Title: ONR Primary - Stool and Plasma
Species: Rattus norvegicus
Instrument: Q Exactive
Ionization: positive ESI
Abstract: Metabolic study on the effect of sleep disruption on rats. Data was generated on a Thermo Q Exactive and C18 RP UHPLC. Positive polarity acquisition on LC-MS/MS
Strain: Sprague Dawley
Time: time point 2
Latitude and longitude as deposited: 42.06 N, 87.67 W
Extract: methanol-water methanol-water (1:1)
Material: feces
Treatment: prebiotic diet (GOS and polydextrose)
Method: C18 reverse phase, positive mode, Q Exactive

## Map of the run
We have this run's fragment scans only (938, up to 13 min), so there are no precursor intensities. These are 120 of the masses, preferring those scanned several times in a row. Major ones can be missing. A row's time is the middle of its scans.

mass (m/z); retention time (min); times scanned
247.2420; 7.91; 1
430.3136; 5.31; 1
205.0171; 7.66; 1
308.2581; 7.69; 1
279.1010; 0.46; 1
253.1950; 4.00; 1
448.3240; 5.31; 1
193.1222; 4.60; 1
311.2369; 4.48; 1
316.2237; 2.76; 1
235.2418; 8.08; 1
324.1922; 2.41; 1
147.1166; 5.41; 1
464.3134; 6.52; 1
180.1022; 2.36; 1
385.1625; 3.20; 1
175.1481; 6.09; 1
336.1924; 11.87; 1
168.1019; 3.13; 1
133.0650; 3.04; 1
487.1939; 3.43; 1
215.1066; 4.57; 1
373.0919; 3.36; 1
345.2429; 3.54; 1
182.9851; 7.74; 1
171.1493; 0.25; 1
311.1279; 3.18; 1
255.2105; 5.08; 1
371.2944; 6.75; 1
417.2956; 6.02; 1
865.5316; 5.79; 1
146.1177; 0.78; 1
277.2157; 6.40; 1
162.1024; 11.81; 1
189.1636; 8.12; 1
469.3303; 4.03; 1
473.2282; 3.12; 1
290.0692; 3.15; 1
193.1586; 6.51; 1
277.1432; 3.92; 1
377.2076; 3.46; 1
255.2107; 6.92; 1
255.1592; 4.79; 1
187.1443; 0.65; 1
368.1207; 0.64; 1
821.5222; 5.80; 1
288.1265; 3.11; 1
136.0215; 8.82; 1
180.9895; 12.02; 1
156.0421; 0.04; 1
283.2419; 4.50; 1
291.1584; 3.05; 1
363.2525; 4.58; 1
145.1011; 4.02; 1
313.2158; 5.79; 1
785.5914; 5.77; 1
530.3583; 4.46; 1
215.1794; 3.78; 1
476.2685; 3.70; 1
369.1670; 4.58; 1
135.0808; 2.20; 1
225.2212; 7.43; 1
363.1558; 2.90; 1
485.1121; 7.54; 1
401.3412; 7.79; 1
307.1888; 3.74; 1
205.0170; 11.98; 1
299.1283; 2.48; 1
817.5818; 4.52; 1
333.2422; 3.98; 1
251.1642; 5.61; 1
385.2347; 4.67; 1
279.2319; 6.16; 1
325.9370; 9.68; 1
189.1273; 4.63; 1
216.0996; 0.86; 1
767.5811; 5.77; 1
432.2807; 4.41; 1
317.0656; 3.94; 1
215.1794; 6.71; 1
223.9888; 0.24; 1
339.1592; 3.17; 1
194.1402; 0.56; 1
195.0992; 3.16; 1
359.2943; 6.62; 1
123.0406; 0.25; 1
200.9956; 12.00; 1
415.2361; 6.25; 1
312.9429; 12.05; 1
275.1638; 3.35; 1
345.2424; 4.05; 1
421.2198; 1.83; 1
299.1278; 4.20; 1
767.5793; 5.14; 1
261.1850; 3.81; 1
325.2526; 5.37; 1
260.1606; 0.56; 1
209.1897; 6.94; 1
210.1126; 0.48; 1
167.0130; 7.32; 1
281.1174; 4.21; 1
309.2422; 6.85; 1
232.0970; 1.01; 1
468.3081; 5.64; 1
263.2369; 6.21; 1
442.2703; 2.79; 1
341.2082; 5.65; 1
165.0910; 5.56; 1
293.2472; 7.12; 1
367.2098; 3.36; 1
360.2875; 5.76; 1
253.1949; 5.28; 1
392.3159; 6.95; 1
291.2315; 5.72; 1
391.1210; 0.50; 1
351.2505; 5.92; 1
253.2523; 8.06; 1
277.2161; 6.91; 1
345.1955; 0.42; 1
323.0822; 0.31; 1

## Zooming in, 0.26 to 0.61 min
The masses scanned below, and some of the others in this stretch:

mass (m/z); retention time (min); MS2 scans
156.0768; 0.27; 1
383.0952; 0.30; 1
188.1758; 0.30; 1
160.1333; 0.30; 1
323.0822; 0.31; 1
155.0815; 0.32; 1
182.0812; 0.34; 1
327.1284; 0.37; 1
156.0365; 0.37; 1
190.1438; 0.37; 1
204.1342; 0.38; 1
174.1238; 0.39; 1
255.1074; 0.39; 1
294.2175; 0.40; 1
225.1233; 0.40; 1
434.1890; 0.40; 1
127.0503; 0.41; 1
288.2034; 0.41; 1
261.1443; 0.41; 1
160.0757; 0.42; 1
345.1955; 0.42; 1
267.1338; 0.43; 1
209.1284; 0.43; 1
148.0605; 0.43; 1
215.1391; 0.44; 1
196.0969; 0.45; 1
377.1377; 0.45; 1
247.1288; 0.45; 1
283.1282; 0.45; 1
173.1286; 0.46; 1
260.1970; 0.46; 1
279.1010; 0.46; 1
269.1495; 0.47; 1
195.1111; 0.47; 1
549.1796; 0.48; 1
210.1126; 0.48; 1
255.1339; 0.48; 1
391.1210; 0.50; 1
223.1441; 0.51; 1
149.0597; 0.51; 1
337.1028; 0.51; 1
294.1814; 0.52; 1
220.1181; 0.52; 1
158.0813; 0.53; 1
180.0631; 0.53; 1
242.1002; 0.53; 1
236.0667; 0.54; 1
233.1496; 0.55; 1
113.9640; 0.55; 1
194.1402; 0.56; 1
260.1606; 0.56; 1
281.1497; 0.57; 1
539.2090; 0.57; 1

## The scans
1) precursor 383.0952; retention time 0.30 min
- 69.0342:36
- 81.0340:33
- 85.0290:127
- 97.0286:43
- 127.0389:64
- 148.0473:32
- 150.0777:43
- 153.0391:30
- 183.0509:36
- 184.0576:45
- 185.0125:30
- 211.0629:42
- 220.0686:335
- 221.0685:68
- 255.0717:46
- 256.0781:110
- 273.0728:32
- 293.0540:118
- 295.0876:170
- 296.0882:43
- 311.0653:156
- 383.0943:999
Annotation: Ion formula probably C15H20NaO10+. This ion alone may not settle the call.

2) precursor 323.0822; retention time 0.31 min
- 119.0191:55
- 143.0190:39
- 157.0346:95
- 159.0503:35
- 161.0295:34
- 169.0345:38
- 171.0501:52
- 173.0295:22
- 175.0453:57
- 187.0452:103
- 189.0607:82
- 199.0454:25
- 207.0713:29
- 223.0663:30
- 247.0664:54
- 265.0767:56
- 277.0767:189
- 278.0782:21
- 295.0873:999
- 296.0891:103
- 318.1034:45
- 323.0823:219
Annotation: Neutral losses: CO to 295.0873, CH2O2 to 277.0767.

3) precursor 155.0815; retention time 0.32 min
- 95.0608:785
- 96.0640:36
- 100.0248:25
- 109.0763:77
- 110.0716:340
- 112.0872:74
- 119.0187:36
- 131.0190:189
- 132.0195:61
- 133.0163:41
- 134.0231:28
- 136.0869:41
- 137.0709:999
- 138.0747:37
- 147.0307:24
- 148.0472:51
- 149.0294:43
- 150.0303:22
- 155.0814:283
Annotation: Likely formula C7H10N2O2 ([M+H]+, ion C7H11N2O2+). A better scan would help confirm this.
Chance of each structure for C7H10N2O2 [M+H]+: 3-(1-methylimidazol-4-yl)propanoic acid, Cn1cnc(CCC(=O)O)c1: 0.11 | other: 0.89
Peak assignments: 95.0608 C5H7N2+ | 109.0763 C6H9N2+ | 137.0709 C7H9N2O+ | 155.0814 C7H11N2O2+ (precursor)

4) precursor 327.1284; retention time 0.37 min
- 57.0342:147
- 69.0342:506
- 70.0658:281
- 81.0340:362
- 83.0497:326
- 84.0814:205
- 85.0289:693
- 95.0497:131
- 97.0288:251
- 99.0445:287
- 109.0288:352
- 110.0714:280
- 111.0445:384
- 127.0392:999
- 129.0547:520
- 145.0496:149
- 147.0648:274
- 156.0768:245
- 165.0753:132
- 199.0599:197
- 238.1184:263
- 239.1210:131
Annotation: Neutral losses: C6H10O5 to 165.0753, C6H12O6 to 147.0648. Small ions: 156.0768 C6H10N3O2+, 129.0547 C6H9O3+, 127.0392 C6H7O3+, 111.0445 C6H7O2+, 110.0714 C5H8N3+, 109.0288 C6H5O2+, 99.0445 C5H7O2+, 97.0288 C5H5O2+, 95.0497 C6H7O+, 85.0289 C4H5O2+, 84.0814 C5H10N+, 83.0497 C5H7O+, 81.0340 C5H5O+, 70.0658 C4H8N+, 69.0342 C4H5O+, 57.0342 C3H5O+. Commonly read as 110.0714 (histidine immonium), 84.0814 (lysine or pipecolate immonium), 70.0658 (proline immonium), though other structures fit.

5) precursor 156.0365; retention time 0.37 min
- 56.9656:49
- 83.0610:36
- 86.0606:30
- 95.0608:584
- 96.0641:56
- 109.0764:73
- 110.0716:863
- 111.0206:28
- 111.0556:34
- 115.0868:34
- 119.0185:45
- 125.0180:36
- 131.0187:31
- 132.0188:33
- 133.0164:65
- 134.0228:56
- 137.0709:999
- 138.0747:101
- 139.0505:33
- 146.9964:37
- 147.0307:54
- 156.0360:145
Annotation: Small ions: 95.0608 C5H7N2+.

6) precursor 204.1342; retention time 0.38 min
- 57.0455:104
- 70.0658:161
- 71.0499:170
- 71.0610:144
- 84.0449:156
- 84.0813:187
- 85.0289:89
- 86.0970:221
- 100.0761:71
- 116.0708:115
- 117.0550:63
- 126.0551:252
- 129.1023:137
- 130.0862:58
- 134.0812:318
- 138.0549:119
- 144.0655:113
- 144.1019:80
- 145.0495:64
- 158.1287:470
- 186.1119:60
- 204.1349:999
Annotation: Likely formula C8H17N3O3 ([M+H]+, ion C8H18N3O3+).
Chance of each structure for C8H17N3O3 [M+H]+: CN=C(NC)NCCCC(O)C(=O)O (in silico): 0.15 | other: 0.85
Peak assignments: 57.0455 C2H5N2+ | 70.0658 C4H8N+ | 71.0499 C4H7O+ | 71.0610 C3H7N2+ | 84.0449 C4H6NO+ | 84.0813 C5H10N+ | 85.0289 C4H5O2+ | 86.0970 C5H12N+ | 100.0761 C5H10NO+ | 116.0708 C5H10NO2+ | 117.0550 C5H9O3+ | 126.0551 C6H8NO2+ | 129.1023 C6H13N2O+ | 130.0862 C6H12NO2+ | 134.0812 C5H12NO3+ | 144.0655 C6H10NO3+ | 144.1019 C7H14NO2+ | 158.1287 C7H16N3O+ | 204.1349 C8H18N3O3+ (precursor)

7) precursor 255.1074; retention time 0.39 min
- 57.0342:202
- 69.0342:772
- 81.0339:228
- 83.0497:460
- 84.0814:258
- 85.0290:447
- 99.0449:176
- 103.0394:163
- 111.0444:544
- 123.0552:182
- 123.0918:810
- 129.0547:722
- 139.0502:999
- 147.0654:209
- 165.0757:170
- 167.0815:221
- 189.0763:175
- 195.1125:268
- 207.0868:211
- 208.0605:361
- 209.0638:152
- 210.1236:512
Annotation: Small ions: 139.0502 C6H7N2O2+, 123.0918 C7H11N2+, 123.0552 C6H7N2O+, 103.0394 C4H7O3+, 99.0449 C5H7O2+, 85.0290 C4H5O2+, 84.0814 C5H10N+, 83.0497 C5H7O+, 69.0342 C4H5O+, 57.0342 C3H5O+. Commonly read as 84.0814 (lysine or pipecolate immonium), though other structures fit.

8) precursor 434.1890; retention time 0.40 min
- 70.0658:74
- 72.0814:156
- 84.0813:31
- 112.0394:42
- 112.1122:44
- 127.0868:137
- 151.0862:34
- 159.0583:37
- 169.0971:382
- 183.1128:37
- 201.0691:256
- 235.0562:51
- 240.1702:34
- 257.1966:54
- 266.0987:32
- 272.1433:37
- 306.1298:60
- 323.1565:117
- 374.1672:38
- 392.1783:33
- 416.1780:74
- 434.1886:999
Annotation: Likely formula C17H31N5O4S2 ([M+H]+, ion C17H32N5O4S2+). Likely class: Carboxylic acids and derivatives.
Peak assignments: 70.0658 C4H8N+ | 72.0814 C4H10N+ | 84.0813 C5H10N+ | 112.0394 C5H6NO2+ | 112.1122 C7H14N+ | 127.0868 C6H11N2O+ | 151.0862 C8H11N2O+ | 159.0583 C6H11N2OS+ | 169.0971 C8H13N2O2+ | 183.1128 C9H15N2O2+ | 201.0691 C8H13N2O2S+ | 240.1702 C12H22N3O2+ | 257.1966 C12H25N4O2+ | 266.0987 C9H20N3O2S2+ | 272.1433 C12H22N3O2S+ | 306.1298 C12H24N3O2S2+ | 323.1565 C12H27N4O2S2+ | 374.1672 C15H28N5O2S2+ | 392.1783 C15H30N5O3S2+ | 416.1780 C17H30N5O3S2+ | 434.1886 C17H32N5O4S2+ (precursor)

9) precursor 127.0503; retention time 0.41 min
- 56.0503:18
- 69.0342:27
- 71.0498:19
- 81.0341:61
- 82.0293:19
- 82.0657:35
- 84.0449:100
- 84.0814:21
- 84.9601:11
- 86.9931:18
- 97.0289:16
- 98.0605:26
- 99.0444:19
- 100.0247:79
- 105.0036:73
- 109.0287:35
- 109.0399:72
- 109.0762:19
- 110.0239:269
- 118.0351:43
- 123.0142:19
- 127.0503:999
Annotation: [M+H]+ of C5H6N2O2, probably Thymine, Cc1cnc(O)nc1O. Likely class: Diazines.
Chance of each structure for C5H6N2O2 [M+H]+: Thymine, Cc1cnc(O)nc1O: 0.86 | other: 0.14
Peak assignments: 56.0503 C3H6N+ | 69.0342 C4H5O+ | 71.0498 C4H7O+ | 82.0293 C4H4NO+ | 84.0449 C4H6NO+ | 109.0399 C5H5N2O+ | 110.0239 C5H4NO2+ | 127.0503 C5H7N2O2+ (precursor)

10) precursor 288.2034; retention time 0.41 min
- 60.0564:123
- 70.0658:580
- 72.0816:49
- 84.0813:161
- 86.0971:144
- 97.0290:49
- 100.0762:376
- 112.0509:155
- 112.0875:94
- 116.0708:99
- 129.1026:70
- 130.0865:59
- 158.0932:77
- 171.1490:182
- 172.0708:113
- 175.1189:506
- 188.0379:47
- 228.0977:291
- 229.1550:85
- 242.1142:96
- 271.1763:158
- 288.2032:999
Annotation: Tentatively CCC(C)C(NC(=O)C(N)CCCN=C(N)N)C(=O)O or a related isomer (C12H25N5O3, [M+H]+).
Peak assignments: 70.0658 C4H8N+ | 72.0816 C4H10N+ | 84.0813 C5H10N+ | 86.0971 C5H12N+ | 97.0290 C5H5O2+ | 100.0762 C5H10NO+ | 112.0509 C4H6N3O+ | 112.0875 C5H10N3+ | 116.0708 C5H10NO2+ | 129.1026 C6H13N2O+ | 130.0865 C6H12NO2+ | 158.0932 C6H12N3O2+ | 171.1490 C9H19N2O+ | 175.1189 C6H15N4O2+ | 229.1550 C11H21N2O3+ | 271.1763 C12H23N4O3+ | 288.2032 C12H26N5O3+ (precursor)

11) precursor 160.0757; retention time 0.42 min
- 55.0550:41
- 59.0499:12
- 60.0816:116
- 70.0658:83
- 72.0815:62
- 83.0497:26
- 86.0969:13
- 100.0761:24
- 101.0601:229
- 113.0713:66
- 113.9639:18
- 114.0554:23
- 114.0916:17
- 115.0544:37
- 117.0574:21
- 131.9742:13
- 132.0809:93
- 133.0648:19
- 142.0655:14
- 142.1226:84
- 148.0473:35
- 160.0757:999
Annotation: Likely formula C10H9NO ([M+H]+, ion C10H10NO+).

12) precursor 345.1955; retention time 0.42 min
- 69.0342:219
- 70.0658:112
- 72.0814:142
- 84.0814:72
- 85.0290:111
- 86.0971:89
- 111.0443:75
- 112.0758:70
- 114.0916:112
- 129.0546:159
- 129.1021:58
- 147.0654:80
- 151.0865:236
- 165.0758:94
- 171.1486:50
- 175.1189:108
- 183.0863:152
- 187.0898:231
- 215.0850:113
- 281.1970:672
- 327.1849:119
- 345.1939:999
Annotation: Neutral losses: H2O to 327.1849. Small ions: 129.0546 C6H9O3+, 114.0916 C6H12NO+, 112.0758 C6H10NO+, 111.0443 C6H7O2+, 86.0971 C5H12N+, 85.0290 C4H5O2+, 84.0814 C5H10N+, 72.0814 C4H10N+, 70.0658 C4H8N+, 69.0342 C4H5O+. Commonly read as 70.0658 (proline immonium), though other structures fit. Ranked ion formulas (unconfirmed): C15H29N4O3S+, score 0.23.

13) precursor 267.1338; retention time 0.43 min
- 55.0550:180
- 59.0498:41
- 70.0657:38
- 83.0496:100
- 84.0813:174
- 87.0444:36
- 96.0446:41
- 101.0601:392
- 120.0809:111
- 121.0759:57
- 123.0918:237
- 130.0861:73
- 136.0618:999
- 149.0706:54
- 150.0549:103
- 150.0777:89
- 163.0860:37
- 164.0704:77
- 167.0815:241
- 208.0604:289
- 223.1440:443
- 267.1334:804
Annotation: Ion formula probably C13H19N2O4+. A better scan would help confirm this.
Peak assignments: 55.0550 C4H7+ | 59.0498 C3H7O+ | 83.0496 C5H7O+ | 84.0813 C5H10N+ | 96.0446 C5H6NO+ | 101.0601 C5H9O2+ | 120.0809 C8H10N+ | 121.0759 C7H9N2+ | 123.0918 C7H11N2+ | 130.0861 C6H12NO2+ | 149.0706 C8H9N2O+ | 150.0549 C8H8NO2+ | 164.0704 C9H10NO2+ | 167.0815 C8H11N2O2+ | 208.0604 C10H10NO4+ | 223.1440 C12H19N2O2+ | 267.1334 C13H19N2O4+ (precursor)

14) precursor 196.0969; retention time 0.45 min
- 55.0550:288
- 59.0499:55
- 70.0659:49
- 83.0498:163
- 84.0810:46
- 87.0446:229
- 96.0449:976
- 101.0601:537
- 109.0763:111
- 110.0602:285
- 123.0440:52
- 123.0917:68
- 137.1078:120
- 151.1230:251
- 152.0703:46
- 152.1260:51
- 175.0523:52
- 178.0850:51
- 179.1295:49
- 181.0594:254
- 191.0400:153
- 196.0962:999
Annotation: Likely formula C10H13NO3 ([M+H]+, ion C10H14NO3+).
Chance of each structure for C10H13NO3 [M+H]+: 5-(4-oxo-1-pyridinyl)pentanoic acid, O=C(O)CCCCn1ccc(=O)cc1: 0.10 | other: 0.90
Peak assignments: 55.0550 C4H7+ | 59.0499 C3H7O+ | 70.0659 C4H8N+ | 83.0498 C5H7O+ | 84.0810 C5H10N+ | 87.0446 C4H7O2+ | 96.0449 C5H6NO+ | 101.0601 C5H9O2+ | 110.0602 C6H8NO+ | 123.0440 C7H7O2+ | 152.0703 C8H10NO2+ | 196.0962 C10H14NO3+ (precursor)

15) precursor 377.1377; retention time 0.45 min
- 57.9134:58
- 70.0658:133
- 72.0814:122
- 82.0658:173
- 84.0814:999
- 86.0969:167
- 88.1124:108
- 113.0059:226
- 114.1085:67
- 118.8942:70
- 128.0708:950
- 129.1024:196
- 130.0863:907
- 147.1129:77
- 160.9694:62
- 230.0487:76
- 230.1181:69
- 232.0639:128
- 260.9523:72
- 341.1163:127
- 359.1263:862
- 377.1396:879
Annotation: Neutral losses: 2 H2O to 341.1163. Ranked ion formulas (unconfirmed): C15H25N2O7S+, score 0.75; C18H22ClN4O3+, score 0.12. If right, neutral C15H24N2O7S, [M+H]+. Under C15H25N2O7S+: fragments: 359.1263 C15H23N2O6S+, 341.1163 C15H21N2O5S+, 232.0639 C9H14NO4S+, 230.1181 C14H16NO2+, 230.0487 C9H12NO4S+, 147.1129 C6H15N2O2+, 130.0863 C6H12NO2+, 129.1024 C6H13N2O+, 128.0708 C6H10NO2+, 113.0059 C5H5OS+, 88.1124 C5H14N+, 86.0969 C5H12N+, 84.0814 C5H10N+, 82.0658 C5H8N+, 72.0814 C4H10N+, 70.0658 C4H8N+.

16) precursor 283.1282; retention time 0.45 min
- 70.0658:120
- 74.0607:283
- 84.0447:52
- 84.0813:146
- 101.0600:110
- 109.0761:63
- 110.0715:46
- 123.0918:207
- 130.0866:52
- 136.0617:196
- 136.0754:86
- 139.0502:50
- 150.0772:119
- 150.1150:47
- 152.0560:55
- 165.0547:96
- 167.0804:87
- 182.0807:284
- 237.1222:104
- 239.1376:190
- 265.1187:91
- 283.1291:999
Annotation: [M+H]+ of C13H18N2O5; probably Thr-Tyr, CC(O)C(N)C(=O)NC(Cc1ccc(O)cc1)C(=O)O or a near isomer.
Peak assignments: 70.0658 C4H8N+ | 74.0607 C3H8NO+ | 84.0447 C4H6NO+ | 84.0813 C5H10N+ | 101.0600 C5H9O2+ | 109.0761 C6H9N2+ | 123.0918 C7H11N2+ | 130.0866 C6H12NO2+ | 136.0754 C8H10NO+ | 139.0502 C6H7N2O2+ | 150.0772 C5H12NO4+ | 150.1150 C9H14N2+• | 152.0560 C4H10NO5+ | 165.0547 C9H9O3+ | 182.0807 C9H12NO3+ | 265.1187 C13H17N2O4+ | 283.1291 C13H19N2O5+ (precursor)

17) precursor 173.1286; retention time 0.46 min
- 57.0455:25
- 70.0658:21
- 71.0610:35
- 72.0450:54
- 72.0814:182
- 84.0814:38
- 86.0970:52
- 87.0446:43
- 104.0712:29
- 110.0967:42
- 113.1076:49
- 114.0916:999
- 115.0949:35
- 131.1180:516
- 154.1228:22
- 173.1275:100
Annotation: Putatively N-(4-acetamidobutyl)acetamide (C8H16N2O2, [M+H]+): CC(=O)NCCCCNC(C)=O.
Peak assignments: 57.0455 C2H5N2+ | 70.0658 C4H8N+ | 71.0610 C3H7N2+ | 72.0450 C3H6NO+ | 72.0814 C4H10N+ | 84.0814 C5H10N+ | 86.0970 C5H12N+ | 87.0446 C4H7O2+ | 104.0712 C4H10NO2+ | 110.0967 C7H12N+ | 113.1076 C6H13N2+ | 114.0916 C6H12NO+ (*CCCCNC(C)=O) | 131.1180 C6H15N2O+ | 173.1275 C8H17N2O2+ (precursor)

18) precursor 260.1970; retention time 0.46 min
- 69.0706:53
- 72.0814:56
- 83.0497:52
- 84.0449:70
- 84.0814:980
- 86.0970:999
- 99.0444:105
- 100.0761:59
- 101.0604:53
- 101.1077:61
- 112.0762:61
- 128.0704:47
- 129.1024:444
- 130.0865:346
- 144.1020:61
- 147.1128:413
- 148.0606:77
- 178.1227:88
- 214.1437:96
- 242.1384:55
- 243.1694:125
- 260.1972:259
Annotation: Likely formula C12H25N3O3 ([M+H]+, ion C12H26N3O3+).
Chance of each structure for C12H25N3O3 [M+H]+: isoleucyl-lysine, CCC(C)C(N)C(=O)NC(CCCCN)C(=O)O: 0.20 | leucyllysine, CC(C)CC(N)C(=O)NC(CCCCN)C(=O)O: 0.12 | other: 0.68
Peak assignments: 69.0706 C5H9+ | 72.0814 C4H10N+ | 83.0497 C5H7O+ | 84.0449 C4H6NO+ | 84.0814 C5H10N+ | 86.0970 C5H12N+ | 99.0444 C5H7O2+ | 100.0761 C5H10NO+ | 101.0604 C5H9O2+ | 101.1077 C5H13N2+ | 112.0762 C6H10NO+ | 128.0704 C6H10NO2+ | 129.1024 C6H13N2O+ | 130.0865 C6H12NO2+ | 144.1020 C7H14NO2+ | 147.1128 C6H15N2O2+ | 178.1227 C11H16NO+ | 214.1437 C11H20NO3+ | 260.1972 C12H26N3O3+ (precursor)

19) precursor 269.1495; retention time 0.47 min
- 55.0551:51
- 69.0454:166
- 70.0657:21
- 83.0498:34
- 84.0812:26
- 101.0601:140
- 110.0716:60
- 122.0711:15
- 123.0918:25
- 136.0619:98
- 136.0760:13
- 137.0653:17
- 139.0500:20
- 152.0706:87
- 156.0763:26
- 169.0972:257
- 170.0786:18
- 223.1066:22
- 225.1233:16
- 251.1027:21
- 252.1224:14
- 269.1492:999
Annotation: Ion formula probably C13H21N2O4+. This ion alone may not settle the call.
Peak assignments: 55.0551 C4H7+ | 69.0454 C3H5N2+ | 70.0657 C4H8N+ | 83.0498 C5H7O+ | 84.0812 C5H10N+ | 101.0601 C5H9O2+ | 123.0918 C7H11N2+ | 136.0760 C8H10NO+ | 139.0500 C6H7N2O2+ | 152.0706 C8H10NO2+ | 169.0972 C8H13N2O2+ | 225.1233 C11H17N2O3+ | 252.1224 C13H18NO4+ | 269.1492 C13H21N2O4+ (precursor)

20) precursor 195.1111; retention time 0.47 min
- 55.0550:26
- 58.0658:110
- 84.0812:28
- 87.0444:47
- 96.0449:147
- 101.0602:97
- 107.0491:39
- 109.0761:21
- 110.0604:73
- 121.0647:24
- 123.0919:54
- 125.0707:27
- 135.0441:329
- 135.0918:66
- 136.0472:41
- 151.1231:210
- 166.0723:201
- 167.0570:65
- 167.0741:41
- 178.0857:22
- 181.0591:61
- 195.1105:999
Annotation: Appears at about the same time as scan 17, and together they fit one molecule, C8H16N2O2, as [M+H]+ there and [M+Na]+ here. That would make the ion C8H16N2NaO2+.
Peak assignments: 55.0550 C4H7+ | 58.0658 C3H8N+ | 84.0812 C5H10N+ | 87.0444 C4H7O2+ | 96.0449 C5H6NO+ | 101.0602 C5H9O2+ | 107.0491 C7H7O+ | 109.0761 C6H9N2+ | 110.0604 C6H8NO+ | 121.0647 C8H9O+ | 123.0919 C7H11N2+ | 125.0707 C6H9N2O+ | 135.0918 C8H11N2+ | 195.1105 C8H16N2NaO2+ (precursor)

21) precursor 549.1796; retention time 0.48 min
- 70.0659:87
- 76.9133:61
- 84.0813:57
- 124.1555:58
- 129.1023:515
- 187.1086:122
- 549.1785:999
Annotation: Small ions: 129.1023 C6H13N2O+, 84.0813 C5H10N+, 70.0659 C4H8N+. Commonly read as 70.0659 (proline immonium), though other structures fit.

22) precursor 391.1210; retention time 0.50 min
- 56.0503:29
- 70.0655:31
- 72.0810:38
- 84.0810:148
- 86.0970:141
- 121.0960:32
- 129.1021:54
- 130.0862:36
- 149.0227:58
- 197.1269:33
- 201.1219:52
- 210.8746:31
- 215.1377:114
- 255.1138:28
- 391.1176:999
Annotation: Small ions: 130.0862 C6H12NO2+, 86.0970 C5H12N+, 84.0810 C5H10N+, 72.0810 C4H10N+, 70.0655 C4H8N+, 56.0503 C3H6N+. Commonly read as 86.0970 (leucine or isoleucine immonium), 84.0810 (lysine or pipecolate immonium), 70.0655 (proline immonium), though other structures fit.

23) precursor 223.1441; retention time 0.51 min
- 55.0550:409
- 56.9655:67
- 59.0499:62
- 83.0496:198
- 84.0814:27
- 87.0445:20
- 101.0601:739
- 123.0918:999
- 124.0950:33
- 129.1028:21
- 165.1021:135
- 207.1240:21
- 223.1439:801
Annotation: Ion formula probably C12H19N2O2+.
Peak assignments: 55.0550 C4H7+ | 59.0499 C3H7O+ | 83.0496 C5H7O+ | 101.0601 C5H9O2+ | 123.0918 C7H11N2+ | 165.1021 C9H13N2O+ | 223.1439 C12H19N2O2+ (precursor)

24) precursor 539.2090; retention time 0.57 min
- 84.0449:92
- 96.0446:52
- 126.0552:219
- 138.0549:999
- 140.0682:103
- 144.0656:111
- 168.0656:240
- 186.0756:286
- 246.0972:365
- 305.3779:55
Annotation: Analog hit: (NAG)(NAM)-None | CC(=O)NC1C(OC2C(CO)OC(O)C(NC(C)=O)C2OC(C)C(=O)O)OC(CO)C(O)C1O | [M+H]+ | delta +42.0106 | +C2H2O. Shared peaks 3, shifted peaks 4. So [M+H]+ of C21H34N2O14. The formula is firmer than the structure.
Peak assignments: 84.0449 C4H6NO+ | 126.0552 C6H8NO2+ | 138.0549 C7H8NO2+ | 144.0656 C6H10NO3+ | 168.0656 C8H10NO3+ | 186.0756 C8H12NO4+ | 246.0972 C10H16NO6+

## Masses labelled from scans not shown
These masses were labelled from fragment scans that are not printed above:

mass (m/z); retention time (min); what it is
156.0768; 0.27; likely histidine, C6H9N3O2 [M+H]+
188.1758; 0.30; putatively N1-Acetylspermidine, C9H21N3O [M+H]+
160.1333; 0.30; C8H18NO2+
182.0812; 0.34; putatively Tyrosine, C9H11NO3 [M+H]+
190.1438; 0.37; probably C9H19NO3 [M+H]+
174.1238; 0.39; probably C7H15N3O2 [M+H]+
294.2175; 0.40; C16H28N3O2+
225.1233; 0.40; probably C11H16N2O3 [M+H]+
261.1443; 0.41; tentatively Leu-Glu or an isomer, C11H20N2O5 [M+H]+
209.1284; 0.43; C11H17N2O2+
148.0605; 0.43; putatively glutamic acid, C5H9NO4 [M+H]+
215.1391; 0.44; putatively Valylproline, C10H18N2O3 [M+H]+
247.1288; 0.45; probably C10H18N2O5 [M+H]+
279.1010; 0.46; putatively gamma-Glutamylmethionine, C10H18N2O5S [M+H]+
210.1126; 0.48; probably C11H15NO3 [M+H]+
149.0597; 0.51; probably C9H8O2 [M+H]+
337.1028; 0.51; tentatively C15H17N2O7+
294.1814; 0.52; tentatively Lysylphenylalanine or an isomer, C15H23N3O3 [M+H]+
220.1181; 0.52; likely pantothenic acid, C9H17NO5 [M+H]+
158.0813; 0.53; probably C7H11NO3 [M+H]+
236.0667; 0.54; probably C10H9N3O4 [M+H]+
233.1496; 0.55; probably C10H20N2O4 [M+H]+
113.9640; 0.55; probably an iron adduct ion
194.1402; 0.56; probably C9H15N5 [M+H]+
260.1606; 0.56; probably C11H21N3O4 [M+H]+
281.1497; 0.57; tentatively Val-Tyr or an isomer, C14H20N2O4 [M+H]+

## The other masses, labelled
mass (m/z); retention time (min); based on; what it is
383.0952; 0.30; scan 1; tentatively C15H20NaO10+
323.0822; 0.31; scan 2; unlabelled
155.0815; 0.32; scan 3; probably C7H10N2O2 [M+H]+
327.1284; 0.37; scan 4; unlabelled
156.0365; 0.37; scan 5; unlabelled
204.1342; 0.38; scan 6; probably C8H17N3O3 [M+H]+
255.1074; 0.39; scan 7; unlabelled
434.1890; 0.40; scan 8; probably C17H31N5O4S2 [M+H]+
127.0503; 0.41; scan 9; likely Thymine, C5H6N2O2 [M+H]+
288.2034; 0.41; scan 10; tentatively CCC(C)C(NC(=O)C(N)CCCN=C(N)N)C(=O)O or an isomer, C12H25N5O3 [M+H]+
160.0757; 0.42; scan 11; probably C10H9NO [M+H]+
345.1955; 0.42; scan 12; unlabelled
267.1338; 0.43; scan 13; tentatively C13H19N2O4+
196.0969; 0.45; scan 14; probably C10H13NO3 [M+H]+
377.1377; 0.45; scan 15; unlabelled
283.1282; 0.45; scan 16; likely Thr-Tyr or an isomer, C13H18N2O5 [M+H]+
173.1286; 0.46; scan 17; putatively N-(4-acetamidobutyl)acetamide, C8H16N2O2 [M+H]+
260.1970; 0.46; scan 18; probably C12H25N3O3 [M+H]+
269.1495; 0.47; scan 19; tentatively C13H21N2O4+
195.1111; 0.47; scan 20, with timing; probably [M+Na]+ of the molecule that gives 173.1286 (putatively N-(4-acetamidobutyl)acetamide)
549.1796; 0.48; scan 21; unlabelled
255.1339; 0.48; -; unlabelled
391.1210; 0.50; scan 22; unlabelled
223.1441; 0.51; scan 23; tentatively C12H19N2O2+
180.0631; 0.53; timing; probably [M+Na]+ of the molecule that gives 158.0813 (C7H11NO3)
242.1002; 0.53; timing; probably [M+Na]+ of the molecule that gives 220.1181 (likely pantothenic acid)
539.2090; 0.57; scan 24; probably C21H34N2O14 [M+H]+

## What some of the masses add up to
- At 0.46 min, 2 masses probably come from one molecule, putatively N-(4-acetamidobutyl)acetamide (C8H16N2O2): 173.1286 [M+H]+ and 195.1111 [M+Na]+.
- At 0.52 min, 2 masses probably come from one molecule, likely pantothenic acid (C9H17NO5): 220.1181 [M+H]+ and 242.1002 [M+Na]+.
- At 0.53 min, 2 masses probably come from one molecule, C7H11NO3: 158.0813 [M+H]+ and 180.0631 [M+Na]+.